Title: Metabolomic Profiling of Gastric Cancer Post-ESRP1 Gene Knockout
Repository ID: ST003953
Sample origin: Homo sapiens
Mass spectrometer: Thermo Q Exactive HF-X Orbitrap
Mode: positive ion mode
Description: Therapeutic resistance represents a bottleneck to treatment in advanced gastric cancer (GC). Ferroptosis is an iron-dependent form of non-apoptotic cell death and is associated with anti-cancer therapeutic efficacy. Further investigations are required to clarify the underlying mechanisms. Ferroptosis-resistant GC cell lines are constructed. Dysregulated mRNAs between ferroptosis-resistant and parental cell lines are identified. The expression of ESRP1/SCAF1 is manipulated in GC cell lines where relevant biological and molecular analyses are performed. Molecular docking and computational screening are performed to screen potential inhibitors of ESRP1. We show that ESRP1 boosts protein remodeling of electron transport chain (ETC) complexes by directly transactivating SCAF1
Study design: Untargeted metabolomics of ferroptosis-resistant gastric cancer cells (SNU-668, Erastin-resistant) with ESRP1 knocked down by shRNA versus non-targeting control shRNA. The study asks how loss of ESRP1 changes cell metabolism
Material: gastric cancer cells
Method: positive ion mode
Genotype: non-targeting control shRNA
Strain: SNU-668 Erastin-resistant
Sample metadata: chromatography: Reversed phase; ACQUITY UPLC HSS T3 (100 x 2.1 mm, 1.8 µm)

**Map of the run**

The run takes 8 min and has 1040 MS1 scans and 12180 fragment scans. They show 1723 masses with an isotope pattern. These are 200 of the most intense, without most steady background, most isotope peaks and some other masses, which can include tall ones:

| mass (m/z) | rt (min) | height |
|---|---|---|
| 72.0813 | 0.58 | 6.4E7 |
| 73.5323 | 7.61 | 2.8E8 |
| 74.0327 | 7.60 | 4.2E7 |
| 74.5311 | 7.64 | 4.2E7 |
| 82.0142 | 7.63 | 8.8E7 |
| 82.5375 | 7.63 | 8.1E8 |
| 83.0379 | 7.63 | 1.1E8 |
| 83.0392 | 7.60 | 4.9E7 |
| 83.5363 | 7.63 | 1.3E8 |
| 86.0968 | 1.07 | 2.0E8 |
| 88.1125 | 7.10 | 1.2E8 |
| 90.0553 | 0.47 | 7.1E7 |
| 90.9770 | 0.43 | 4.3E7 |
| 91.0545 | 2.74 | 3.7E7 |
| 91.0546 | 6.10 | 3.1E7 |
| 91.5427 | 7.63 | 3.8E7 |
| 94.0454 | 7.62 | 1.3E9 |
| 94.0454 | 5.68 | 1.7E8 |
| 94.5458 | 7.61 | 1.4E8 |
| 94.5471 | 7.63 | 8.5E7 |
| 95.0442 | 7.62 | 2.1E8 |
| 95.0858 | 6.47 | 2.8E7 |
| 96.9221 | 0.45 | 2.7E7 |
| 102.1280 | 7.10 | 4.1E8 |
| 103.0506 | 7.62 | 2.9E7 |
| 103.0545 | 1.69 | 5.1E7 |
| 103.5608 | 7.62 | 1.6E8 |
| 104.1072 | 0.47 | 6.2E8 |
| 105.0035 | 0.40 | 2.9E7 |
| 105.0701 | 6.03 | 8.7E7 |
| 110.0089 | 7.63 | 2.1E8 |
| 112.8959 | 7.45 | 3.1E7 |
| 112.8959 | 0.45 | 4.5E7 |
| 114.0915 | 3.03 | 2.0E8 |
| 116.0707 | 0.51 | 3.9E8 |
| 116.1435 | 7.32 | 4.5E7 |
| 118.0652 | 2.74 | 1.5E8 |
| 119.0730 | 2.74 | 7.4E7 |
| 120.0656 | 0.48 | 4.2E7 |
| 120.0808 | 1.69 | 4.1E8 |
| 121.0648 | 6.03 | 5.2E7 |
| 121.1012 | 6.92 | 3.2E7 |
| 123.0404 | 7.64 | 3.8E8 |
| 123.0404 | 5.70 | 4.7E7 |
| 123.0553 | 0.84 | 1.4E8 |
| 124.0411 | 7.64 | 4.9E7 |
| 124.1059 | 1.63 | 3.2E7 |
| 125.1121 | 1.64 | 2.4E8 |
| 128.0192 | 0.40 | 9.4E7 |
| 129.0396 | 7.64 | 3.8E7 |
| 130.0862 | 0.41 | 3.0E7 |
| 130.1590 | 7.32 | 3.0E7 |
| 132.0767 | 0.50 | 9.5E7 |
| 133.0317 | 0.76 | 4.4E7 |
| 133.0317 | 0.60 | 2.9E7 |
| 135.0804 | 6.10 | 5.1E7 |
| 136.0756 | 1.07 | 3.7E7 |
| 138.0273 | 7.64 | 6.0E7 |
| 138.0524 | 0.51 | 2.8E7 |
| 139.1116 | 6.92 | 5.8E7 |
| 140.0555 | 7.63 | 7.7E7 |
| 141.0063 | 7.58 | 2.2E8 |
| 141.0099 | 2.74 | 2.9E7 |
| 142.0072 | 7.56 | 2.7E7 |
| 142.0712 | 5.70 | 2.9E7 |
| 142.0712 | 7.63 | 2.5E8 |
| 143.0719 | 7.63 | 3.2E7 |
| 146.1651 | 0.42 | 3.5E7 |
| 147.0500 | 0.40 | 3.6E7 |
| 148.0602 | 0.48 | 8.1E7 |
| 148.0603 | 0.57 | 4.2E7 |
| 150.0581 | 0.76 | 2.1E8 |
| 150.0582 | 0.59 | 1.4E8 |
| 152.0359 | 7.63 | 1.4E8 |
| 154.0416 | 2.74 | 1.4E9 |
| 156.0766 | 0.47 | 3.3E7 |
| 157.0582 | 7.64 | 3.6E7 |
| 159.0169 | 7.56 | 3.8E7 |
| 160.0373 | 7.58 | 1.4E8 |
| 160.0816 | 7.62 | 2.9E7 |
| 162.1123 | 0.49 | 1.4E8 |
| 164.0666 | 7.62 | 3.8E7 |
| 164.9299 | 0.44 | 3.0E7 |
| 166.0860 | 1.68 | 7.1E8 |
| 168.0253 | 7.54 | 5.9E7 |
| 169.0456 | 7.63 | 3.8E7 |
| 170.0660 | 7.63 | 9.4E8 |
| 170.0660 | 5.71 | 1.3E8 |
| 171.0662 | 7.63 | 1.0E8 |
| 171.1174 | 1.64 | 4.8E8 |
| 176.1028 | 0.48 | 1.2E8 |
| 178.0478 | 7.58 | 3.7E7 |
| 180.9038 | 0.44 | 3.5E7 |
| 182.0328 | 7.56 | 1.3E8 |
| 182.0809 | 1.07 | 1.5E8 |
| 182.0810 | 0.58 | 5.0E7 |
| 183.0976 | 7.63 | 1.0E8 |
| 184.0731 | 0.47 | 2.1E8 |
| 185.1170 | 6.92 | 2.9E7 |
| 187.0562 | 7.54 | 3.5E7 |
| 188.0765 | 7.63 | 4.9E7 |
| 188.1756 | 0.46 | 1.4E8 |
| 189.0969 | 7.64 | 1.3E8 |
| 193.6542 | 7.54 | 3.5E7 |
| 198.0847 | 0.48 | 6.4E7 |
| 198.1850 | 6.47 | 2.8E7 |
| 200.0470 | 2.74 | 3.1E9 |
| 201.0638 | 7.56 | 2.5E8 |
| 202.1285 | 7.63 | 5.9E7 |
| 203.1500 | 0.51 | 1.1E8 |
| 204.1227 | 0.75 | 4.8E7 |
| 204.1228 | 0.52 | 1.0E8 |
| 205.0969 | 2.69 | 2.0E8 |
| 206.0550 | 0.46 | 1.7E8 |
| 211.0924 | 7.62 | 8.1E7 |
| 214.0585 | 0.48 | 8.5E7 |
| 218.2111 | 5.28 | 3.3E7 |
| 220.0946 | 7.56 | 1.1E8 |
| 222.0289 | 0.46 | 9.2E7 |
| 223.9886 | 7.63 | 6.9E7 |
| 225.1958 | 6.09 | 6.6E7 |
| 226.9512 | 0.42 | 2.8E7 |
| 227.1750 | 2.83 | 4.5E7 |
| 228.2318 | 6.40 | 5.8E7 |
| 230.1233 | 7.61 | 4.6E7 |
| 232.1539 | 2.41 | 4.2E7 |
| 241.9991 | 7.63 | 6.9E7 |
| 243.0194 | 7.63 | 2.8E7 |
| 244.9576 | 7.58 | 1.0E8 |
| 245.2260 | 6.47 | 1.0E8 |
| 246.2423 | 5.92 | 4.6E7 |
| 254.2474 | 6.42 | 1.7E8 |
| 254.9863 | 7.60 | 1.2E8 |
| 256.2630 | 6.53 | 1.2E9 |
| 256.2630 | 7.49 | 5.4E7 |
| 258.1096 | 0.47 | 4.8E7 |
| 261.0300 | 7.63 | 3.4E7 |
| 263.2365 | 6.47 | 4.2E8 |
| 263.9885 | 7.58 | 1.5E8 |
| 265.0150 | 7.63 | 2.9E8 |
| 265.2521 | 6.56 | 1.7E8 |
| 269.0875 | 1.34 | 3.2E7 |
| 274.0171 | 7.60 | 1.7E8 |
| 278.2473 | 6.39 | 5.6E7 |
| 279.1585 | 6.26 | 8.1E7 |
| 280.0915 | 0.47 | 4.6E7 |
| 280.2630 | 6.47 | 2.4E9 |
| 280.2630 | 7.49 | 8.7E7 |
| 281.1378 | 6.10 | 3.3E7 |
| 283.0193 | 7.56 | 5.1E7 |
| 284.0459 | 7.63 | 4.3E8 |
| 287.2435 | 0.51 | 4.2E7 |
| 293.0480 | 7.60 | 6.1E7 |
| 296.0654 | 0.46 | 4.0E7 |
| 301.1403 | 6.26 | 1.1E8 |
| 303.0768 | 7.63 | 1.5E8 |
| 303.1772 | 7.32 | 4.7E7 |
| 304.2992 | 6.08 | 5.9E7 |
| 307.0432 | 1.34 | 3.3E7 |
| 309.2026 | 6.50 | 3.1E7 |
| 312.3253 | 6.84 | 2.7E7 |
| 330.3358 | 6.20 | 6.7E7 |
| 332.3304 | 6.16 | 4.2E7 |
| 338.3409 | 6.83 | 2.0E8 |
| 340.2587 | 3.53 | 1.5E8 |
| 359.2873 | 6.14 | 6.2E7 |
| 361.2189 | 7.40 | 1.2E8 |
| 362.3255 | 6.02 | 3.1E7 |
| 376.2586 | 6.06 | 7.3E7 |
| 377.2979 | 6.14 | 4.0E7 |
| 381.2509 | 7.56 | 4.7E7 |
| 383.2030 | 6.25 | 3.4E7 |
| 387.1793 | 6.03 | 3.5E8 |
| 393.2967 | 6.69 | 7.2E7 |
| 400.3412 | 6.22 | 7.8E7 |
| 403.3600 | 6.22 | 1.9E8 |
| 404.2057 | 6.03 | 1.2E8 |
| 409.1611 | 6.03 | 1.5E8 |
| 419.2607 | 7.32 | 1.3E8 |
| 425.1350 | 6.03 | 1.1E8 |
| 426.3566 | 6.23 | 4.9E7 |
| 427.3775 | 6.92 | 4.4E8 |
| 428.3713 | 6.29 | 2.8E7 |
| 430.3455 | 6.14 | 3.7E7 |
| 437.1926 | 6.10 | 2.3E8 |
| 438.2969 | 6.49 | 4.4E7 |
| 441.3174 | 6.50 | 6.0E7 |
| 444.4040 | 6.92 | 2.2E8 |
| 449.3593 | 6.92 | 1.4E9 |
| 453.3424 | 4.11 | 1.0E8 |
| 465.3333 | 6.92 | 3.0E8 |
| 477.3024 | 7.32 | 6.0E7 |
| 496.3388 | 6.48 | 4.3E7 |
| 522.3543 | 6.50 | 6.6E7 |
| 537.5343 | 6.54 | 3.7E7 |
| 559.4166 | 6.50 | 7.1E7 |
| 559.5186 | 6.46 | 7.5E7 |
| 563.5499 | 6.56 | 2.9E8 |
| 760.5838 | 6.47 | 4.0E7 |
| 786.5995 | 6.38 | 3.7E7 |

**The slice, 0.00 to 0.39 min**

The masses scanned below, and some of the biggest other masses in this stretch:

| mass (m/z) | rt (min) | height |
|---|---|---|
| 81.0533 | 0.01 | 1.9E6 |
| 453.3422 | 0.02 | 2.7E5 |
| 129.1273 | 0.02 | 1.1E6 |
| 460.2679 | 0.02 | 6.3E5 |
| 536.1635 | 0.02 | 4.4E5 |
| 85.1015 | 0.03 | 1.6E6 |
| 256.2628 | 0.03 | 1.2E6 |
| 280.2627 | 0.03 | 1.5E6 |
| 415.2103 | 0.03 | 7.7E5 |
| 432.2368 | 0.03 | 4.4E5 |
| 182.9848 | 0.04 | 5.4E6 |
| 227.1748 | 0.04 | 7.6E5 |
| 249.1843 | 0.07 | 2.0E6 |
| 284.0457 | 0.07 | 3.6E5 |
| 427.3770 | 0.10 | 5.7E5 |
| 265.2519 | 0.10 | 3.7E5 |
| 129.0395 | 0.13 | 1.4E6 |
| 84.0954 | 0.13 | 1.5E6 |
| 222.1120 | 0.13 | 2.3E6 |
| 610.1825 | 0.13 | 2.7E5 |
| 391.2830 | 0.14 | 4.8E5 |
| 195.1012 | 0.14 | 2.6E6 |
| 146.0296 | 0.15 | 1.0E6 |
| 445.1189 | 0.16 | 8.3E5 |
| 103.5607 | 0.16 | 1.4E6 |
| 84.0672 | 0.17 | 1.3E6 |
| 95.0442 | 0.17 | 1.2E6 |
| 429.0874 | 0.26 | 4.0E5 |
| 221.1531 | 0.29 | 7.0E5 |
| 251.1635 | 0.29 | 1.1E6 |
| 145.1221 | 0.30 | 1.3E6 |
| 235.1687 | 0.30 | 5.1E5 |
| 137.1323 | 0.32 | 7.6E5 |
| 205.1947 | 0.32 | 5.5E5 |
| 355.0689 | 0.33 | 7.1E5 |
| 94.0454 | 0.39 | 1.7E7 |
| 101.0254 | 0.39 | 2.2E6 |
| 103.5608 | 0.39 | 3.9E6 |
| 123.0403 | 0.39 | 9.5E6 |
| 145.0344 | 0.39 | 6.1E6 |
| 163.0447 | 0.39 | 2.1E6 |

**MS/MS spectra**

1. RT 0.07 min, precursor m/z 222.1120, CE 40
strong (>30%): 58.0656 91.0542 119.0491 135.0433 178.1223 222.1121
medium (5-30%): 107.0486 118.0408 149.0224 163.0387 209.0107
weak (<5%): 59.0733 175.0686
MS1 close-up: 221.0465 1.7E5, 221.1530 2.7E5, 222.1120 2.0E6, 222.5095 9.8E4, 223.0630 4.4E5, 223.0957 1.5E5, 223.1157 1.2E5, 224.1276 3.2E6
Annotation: Ion formula C12H16NO3+; adduct and structure open.
Candidates for C12H16NO3 [M]+, with the chance of each:
C[N+](C)(C)CC(=O)c1ccc(C(=O)O)cc1 (in silico) (0.14)
C[N+](C)(C)C(C(=O)O)C(=O)c1ccccc1 (in silico) (0.03)
none of these (0.83)
Peaks:
222.1121: C12H16NO3+ (precursor)
178.1223: C11H16NO+ loss of CO2
163.0387: C9H7O3+ loss of C3H9N
135.0433: C8H7O2+ loss of C4H9NO
119.0491: C8H7O+ loss of C4H9NO2
118.0408: C8H6O+•
107.0486: C7H7O+ loss of C5H9NO2
91.0542: C7H7+ loss of C5H9NO3
58.0656: C3H8N+ loss of C9H8O3

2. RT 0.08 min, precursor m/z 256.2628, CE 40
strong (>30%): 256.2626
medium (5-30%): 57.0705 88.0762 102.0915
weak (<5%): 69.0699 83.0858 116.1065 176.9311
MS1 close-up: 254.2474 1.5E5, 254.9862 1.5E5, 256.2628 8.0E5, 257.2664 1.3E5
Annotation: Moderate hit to Palmitamide, CCCCCCCCCCCCCCCC(N)=O; C16H33NO as [M+H]+. The formula is firmer than the structure. In shorthand, FA 16:0 amide. Chain, branch and double-bond positions are not determined.
Peaks:
256.2626: C16H34NO+ (precursor)
116.1065: C6H14NO+ loss of C10H20
102.0915: C5H12NO+ loss of C11H22
88.0762: C4H10NO+ loss of C12H24
83.0858: C6H11+ loss of C10H23NO
69.0699: C5H9+ loss of C11H25NO
57.0705: C4H9+ loss of C12H25NO

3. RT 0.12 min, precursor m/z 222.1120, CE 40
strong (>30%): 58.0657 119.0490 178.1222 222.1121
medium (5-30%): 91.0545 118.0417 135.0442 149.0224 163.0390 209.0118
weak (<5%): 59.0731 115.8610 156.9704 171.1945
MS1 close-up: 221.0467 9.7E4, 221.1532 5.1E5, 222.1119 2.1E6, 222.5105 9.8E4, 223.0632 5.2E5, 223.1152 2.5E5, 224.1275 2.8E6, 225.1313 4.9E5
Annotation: Ion formula C12H16NO3+; adduct and structure open.
Candidates for C12H16NO3 [M]+, with the chance of each:
C[N+](C)(C)CC(=O)c1ccc(C(=O)O)cc1 (in silico) (0.14)
C[N+](C)(C)C(C(=O)O)C(=O)c1ccccc1 (in silico) (0.03)
none of these (0.83)
Peaks:
222.1121: C12H16NO3+ (precursor)
178.1222: C11H16NO+ loss of CO2
163.0390: C9H7O3+ loss of C3H9N
135.0442: C8H7O2+ loss of C4H9NO
119.0490: C8H7O+ loss of C4H9NO2
118.0417: C8H6O+•
91.0545: C7H7+ loss of C5H9NO3
58.0657: C3H8N+ loss of C9H8O3

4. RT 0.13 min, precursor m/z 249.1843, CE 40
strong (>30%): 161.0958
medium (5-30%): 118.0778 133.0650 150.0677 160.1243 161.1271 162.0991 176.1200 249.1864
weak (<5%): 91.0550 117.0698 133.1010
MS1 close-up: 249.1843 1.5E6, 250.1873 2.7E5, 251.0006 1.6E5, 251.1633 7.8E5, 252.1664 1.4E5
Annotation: Ion formula C16H25O2+; adduct and structure open.
Peaks:
249.1864: C16H25O2+ (precursor)
176.1200: C12H16O+•
161.0958: C11H13O+ loss of C5H12O
150.0677: C9H10O2+•
133.1010: C10H13+ loss of C6H12O2
133.0650: C9H9O+ loss of C7H16O
118.0778: C9H10+•
117.0698: C9H9+ loss of C7H16O2

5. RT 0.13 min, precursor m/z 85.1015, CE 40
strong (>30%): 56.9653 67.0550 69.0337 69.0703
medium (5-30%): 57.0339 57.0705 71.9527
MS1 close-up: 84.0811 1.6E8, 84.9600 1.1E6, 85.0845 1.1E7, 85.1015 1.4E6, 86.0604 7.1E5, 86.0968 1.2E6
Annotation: Tentative composition C6H13+. The spectrum may be mixed.

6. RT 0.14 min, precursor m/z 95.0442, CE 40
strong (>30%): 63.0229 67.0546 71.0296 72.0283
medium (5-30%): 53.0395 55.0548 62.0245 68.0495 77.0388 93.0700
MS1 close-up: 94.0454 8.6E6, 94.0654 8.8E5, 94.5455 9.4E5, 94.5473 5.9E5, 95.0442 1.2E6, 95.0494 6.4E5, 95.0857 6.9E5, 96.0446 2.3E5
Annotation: No confident formula. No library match. The spectrum may be mixed.

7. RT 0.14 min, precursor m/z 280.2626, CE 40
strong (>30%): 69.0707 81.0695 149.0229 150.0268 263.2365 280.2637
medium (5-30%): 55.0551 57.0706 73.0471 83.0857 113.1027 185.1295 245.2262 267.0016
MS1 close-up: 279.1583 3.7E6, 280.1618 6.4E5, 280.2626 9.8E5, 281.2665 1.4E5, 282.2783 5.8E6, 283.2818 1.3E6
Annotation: Tentative composition C18H34NO+. A better scan would help confirm this. Some main peaks are unassigned, so the spectrum may be mixed.

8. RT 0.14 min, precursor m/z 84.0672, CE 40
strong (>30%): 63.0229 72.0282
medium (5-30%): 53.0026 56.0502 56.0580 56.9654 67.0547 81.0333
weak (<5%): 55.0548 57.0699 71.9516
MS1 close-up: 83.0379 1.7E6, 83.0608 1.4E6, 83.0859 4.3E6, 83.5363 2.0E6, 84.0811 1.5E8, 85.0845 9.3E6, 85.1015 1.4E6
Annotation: No confident formula. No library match. The spectrum may be mixed.

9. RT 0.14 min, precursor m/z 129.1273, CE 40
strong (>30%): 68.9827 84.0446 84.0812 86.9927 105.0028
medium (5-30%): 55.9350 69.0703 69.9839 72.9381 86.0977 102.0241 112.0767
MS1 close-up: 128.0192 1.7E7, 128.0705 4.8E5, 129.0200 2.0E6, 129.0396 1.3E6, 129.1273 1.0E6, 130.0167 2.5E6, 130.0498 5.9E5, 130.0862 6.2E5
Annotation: By mass alone: 84.0812 C5H10N+, 69.0703 C5H9+. Often a marker: 84.0812 (lysine or pipecolate immonium); isomers are possible. No confident formula. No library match. The spectrum may be mixed.

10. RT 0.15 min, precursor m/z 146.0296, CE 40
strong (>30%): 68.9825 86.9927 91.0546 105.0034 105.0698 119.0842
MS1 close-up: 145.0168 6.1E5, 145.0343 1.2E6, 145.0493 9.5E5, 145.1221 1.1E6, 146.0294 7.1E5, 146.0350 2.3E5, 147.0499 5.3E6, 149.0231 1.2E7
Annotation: Likely magnesium adduct ion: MgC3H8NO4+.

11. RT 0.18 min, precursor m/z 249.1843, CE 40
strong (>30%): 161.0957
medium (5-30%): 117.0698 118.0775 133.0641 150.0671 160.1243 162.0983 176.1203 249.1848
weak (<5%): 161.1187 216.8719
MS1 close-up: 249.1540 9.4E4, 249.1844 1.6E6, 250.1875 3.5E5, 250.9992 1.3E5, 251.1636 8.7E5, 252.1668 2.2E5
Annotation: Ion formula C16H25O2+; adduct and structure open.
Peaks:
249.1848: C16H25O2+ (precursor)
176.1203: C12H16O+•
161.0957: C11H13O+ loss of C5H12O
150.0671: C9H10O2+•
133.0641: C9H9O+ loss of C7H16O
118.0775: C9H10+•
117.0698: C9H9+ loss of C7H16O2

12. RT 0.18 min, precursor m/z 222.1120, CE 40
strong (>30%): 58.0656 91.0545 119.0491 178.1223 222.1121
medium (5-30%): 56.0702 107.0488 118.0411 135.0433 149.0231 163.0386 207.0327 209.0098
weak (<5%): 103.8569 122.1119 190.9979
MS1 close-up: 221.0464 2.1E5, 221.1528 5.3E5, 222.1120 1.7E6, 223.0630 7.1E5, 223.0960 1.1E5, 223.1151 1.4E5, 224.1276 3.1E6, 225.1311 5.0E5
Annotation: Ion formula C12H16NO3+; adduct and structure open.
Candidates for C12H16NO3 [M]+, with the chance of each:
C[N+](C)(C)CC(=O)c1ccc(C(=O)O)cc1 (in silico) (0.14)
C[N+](C)(C)C(C(=O)O)C(=O)c1ccccc1 (in silico) (0.03)
none of these (0.83)
Peaks:
222.1121: C12H16NO3+ (precursor)
178.1223: C11H16NO+ loss of CO2
163.0386: C9H7O3+ loss of C3H9N
149.0231: C8H5O3+ loss of C4H11N
135.0433: C8H7O2+ loss of C4H9NO
119.0491: C8H7O+ loss of C4H9NO2
118.0411: C8H6O+•
107.0488: C7H7O+ loss of C5H9NO2
91.0545: C7H7+ loss of C5H9NO3
58.0656: C3H8N+ loss of C9H8O3

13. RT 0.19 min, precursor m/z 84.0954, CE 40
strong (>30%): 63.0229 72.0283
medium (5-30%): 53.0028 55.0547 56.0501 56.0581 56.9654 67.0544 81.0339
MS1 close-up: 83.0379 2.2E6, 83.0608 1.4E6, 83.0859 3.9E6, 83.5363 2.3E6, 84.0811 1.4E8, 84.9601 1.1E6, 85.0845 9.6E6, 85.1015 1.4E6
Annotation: By mass alone: 55.0547 C4H7+. No confident formula. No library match. The spectrum may be mixed.

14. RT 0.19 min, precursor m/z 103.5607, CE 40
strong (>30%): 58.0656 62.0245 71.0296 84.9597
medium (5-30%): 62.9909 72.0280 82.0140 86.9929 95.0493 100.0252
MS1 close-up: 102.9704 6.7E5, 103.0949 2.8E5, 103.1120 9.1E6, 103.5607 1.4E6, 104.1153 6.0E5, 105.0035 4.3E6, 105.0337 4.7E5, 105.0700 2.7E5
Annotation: No confident formula. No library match. The spectrum may be mixed.

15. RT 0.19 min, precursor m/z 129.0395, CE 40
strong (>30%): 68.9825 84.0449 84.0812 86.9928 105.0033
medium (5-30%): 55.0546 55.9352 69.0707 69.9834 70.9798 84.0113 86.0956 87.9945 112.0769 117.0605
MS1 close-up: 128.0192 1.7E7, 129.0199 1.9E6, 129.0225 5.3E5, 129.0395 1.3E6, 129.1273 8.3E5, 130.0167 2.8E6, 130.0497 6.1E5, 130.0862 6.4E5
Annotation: Likely magnesium adduct ion: MgC4H9O3+. The spectrum may be mixed.

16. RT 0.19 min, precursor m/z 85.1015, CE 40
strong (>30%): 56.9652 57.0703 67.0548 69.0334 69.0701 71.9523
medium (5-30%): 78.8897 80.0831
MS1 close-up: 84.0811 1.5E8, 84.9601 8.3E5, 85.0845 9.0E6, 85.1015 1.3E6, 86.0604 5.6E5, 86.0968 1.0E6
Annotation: Tentative composition C6H13+. The spectrum may be mixed.

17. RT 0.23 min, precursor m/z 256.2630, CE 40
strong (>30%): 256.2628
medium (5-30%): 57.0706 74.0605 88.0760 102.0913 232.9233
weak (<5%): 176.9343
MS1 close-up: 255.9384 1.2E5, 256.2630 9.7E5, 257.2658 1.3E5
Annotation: Ion C16H34NO+, likely [M+H]+ of C16H33NO; structure open.
Candidates for C16H33NO [M+H]+, with the chance of each:
Palmitamide, CCCCCCCCCCCCCCCC(N)=O (0.42)
4-Dodecylmorpholine, CCCCCCCCCCCCN1CCOCC1 (0.04)
none of these (0.54)
Peaks:
256.2628: C16H34NO+ (precursor)
102.0913: C5H12NO+ loss of C11H22
88.0760: C4H10NO+ loss of C12H24
74.0605: C3H8NO+ loss of C13H26
57.0706: C4H9+ loss of C12H25NO

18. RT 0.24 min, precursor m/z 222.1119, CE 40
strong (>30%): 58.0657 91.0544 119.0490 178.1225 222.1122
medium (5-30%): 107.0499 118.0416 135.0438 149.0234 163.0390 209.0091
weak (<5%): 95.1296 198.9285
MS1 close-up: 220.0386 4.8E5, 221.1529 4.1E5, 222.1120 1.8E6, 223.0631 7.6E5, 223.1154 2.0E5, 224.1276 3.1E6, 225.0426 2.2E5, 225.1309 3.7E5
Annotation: Ion formula C12H16NO3+; adduct and structure open.
Candidates for C12H16NO3 [M]+, with the chance of each:
C[N+](C)(C)CC(=O)c1ccc(C(=O)O)cc1 (in silico) (0.14)
C[N+](C)(C)C(C(=O)O)C(=O)c1ccccc1 (in silico) (0.03)
none of these (0.83)
Peaks:
222.1122: C12H16NO3+ (precursor)
178.1225: C11H16NO+ loss of CO2
163.0390: C9H7O3+ loss of C3H9N
149.0234: C8H5O3+ loss of C4H11N
135.0438: C8H7O2+ loss of C4H9NO
119.0490: C8H7O+ loss of C4H9NO2
118.0416: C8H6O+•
107.0499: C7H7O+ loss of C5H9NO2
91.0544: C7H7+ loss of C5H9NO3
58.0657: C3H8N+ loss of C9H8O3

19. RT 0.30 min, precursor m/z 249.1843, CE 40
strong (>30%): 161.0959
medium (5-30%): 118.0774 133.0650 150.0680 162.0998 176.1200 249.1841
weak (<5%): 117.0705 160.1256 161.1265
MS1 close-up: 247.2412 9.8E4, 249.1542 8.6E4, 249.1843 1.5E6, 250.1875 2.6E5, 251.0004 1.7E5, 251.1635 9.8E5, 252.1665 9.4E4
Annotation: Ion formula C16H25O2+; adduct and structure open.
Peaks:
249.1841: C16H25O2+ (precursor)
161.0959: C11H13O+ loss of C5H12O
133.0650: C9H9O+ loss of C7H16O
118.0774: C9H10+•

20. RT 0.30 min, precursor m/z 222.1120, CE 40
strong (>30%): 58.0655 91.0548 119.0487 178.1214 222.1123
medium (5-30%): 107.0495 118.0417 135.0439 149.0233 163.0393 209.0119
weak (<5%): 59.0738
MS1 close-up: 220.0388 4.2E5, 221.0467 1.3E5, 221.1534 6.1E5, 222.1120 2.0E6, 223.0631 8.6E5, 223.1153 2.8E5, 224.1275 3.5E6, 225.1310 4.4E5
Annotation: Ion formula C12H16NO3+; adduct and structure open.
Candidates for C12H16NO3 [M]+, with the chance of each:
C[N+](C)(C)CC(=O)c1ccc(C(=O)O)cc1 (in silico) (0.14)
C[N+](C)(C)C(C(=O)O)C(=O)c1ccccc1 (in silico) (0.03)
none of these (0.83)
Peaks:
222.1123: C12H16NO3+ (precursor)
163.0393: C9H7O3+ loss of C3H9N
149.0233: C8H5O3+ loss of C4H11N
135.0439: C8H7O2+ loss of C4H9NO
119.0487: C8H7O+ loss of C4H9NO2
118.0417: C8H6O+•
107.0495: C7H7O+ loss of C5H9NO2
91.0548: C7H7+ loss of C5H9NO3
58.0655: C3H8N+ loss of C9H8O3

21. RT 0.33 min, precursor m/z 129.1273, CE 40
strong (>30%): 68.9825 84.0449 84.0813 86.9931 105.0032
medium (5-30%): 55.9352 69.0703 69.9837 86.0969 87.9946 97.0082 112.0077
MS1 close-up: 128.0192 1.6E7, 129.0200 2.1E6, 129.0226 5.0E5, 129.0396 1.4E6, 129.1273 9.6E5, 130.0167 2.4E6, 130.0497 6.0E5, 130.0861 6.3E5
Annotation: By mass alone: 86.0969 C5H12N+, 84.0813 C5H10N+, 69.0703 C5H9+. Often a marker: 84.0813 (lysine or pipecolate immonium); isomers are possible. No confident formula. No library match. The spectrum may be mixed.

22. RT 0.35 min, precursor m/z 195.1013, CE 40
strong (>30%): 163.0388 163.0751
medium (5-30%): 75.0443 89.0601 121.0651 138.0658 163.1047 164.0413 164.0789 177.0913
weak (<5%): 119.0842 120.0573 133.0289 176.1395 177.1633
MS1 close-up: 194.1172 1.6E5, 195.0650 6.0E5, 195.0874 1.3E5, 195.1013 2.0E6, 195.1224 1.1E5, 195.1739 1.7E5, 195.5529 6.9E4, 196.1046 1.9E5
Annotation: Ion C11H15O3+, likely [M+H]+ of C11H14O3; structure open.
Candidates for C11H14O3 [M+H]+, with the chance of each:
3,3-dimethoxy-1-phenylpropan-1-one, COC(CC(=O)c1ccccc1)OC (0.11)
1-[3-(dimethoxymethyl)phenyl]ethanone, COC(OC)c1cccc(C(C)=O)c1 (0.05)
1-[4-(dimethoxymethyl)phenyl]ethanone, COC(OC)c1ccc(C(C)=O)cc1 (0.03)
none of these (0.81)
Peaks:
177.0913: C11H13O2+ loss of H2O
163.0751: C10H11O2+ loss of CH4O
133.0289: C8H5O2+
121.0651: C8H9O+ loss of C3H6O2
75.0443: C3H7O2+ loss of C8H8O

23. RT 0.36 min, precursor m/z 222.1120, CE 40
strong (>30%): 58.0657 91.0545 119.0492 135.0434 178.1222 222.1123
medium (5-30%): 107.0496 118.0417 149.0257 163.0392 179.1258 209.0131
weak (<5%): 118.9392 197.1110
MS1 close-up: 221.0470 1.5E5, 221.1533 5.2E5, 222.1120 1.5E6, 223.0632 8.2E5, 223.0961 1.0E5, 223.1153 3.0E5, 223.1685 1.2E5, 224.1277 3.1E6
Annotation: Ion formula C12H16NO3+; adduct and structure open.
Candidates for C12H16NO3 [M]+, with the chance of each:
C[N+](C)(C)CC(=O)c1ccc(C(=O)O)cc1 (in silico) (0.14)
C[N+](C)(C)C(C(=O)O)C(=O)c1ccccc1 (in silico) (0.03)
none of these (0.83)
Peaks:
222.1123: C12H16NO3+ (precursor)
178.1222: C11H16NO+ loss of CO2
163.0392: C9H7O3+ loss of C3H9N
135.0434: C8H7O2+ loss of C4H9NO
119.0492: C8H7O+ loss of C4H9NO2
118.0417: C8H6O+•
107.0496: C7H7O+ loss of C5H9NO2
91.0545: C7H7+ loss of C5H9NO3
58.0657: C3H8N+ loss of C9H8O3

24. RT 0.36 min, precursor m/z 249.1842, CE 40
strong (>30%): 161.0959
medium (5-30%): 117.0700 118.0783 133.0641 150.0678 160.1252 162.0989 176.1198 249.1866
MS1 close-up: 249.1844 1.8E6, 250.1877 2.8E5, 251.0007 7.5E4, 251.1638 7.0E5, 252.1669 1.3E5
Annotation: Ion formula C16H25O2+; adduct and structure open.
Peaks:
249.1866: C16H25O2+ (precursor)
176.1198: C12H16O+•
161.0959: C11H13O+ loss of C5H12O
150.0678: C9H10O2+•
133.0641: C9H9O+ loss of C7H16O
118.0783: C9H10+•
117.0700: C9H9+ loss of C7H16O2

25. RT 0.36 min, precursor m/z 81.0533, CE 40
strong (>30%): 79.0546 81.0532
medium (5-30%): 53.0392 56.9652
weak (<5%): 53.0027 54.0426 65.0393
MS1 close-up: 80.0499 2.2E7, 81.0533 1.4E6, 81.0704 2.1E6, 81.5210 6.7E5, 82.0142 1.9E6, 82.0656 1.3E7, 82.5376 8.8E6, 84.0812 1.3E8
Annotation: No confident formula. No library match. The spectrum may be mixed.

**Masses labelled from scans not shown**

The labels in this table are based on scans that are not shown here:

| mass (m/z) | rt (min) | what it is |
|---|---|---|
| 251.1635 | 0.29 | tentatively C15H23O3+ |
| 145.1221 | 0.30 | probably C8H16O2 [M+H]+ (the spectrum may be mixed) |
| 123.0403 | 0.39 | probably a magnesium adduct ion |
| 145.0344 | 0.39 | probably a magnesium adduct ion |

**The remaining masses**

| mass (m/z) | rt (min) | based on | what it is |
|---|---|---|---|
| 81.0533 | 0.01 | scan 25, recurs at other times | no label (perhaps background, or a peak's tail) |
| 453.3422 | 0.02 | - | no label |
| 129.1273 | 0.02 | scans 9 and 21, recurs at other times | no label (perhaps background, or a peak's tail) |
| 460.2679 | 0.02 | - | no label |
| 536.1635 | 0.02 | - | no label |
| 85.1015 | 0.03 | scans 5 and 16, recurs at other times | tentatively C6H13+ (the spectrum may be mixed) (perhaps background, or a peak's tail) |
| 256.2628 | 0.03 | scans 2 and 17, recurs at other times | tentatively Palmitamide or an isomer, C16H33NO [M+H]+, usually a lab contaminant (perhaps background, or a peak's tail) |
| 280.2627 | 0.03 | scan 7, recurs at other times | tentatively C18H34NO+ (the spectrum may be mixed) (perhaps background, or a peak's tail) |
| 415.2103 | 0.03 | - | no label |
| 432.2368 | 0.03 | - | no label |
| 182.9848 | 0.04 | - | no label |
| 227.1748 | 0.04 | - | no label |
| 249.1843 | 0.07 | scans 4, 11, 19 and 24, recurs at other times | C16H25O2+ (perhaps background, or a peak's tail) |
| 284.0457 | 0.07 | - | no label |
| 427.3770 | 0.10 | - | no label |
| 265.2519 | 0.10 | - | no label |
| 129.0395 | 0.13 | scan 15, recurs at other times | probably a magnesium adduct ion (perhaps background, or a peak's tail) |
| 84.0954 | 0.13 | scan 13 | no label |
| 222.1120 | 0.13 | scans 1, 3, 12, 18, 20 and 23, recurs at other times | C12H16NO3+ (perhaps background, or a peak's tail) |
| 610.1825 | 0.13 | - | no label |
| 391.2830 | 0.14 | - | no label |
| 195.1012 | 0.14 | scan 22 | probably C11H14O3 [M+H]+ |
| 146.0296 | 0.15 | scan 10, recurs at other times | probably a magnesium adduct ion (perhaps background, or a peak's tail) |
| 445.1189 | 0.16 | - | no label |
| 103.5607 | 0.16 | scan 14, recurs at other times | no label (perhaps background, or a peak's tail) |
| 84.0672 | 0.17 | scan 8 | no label |
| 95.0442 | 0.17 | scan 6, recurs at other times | no label (perhaps background, or a peak's tail) |
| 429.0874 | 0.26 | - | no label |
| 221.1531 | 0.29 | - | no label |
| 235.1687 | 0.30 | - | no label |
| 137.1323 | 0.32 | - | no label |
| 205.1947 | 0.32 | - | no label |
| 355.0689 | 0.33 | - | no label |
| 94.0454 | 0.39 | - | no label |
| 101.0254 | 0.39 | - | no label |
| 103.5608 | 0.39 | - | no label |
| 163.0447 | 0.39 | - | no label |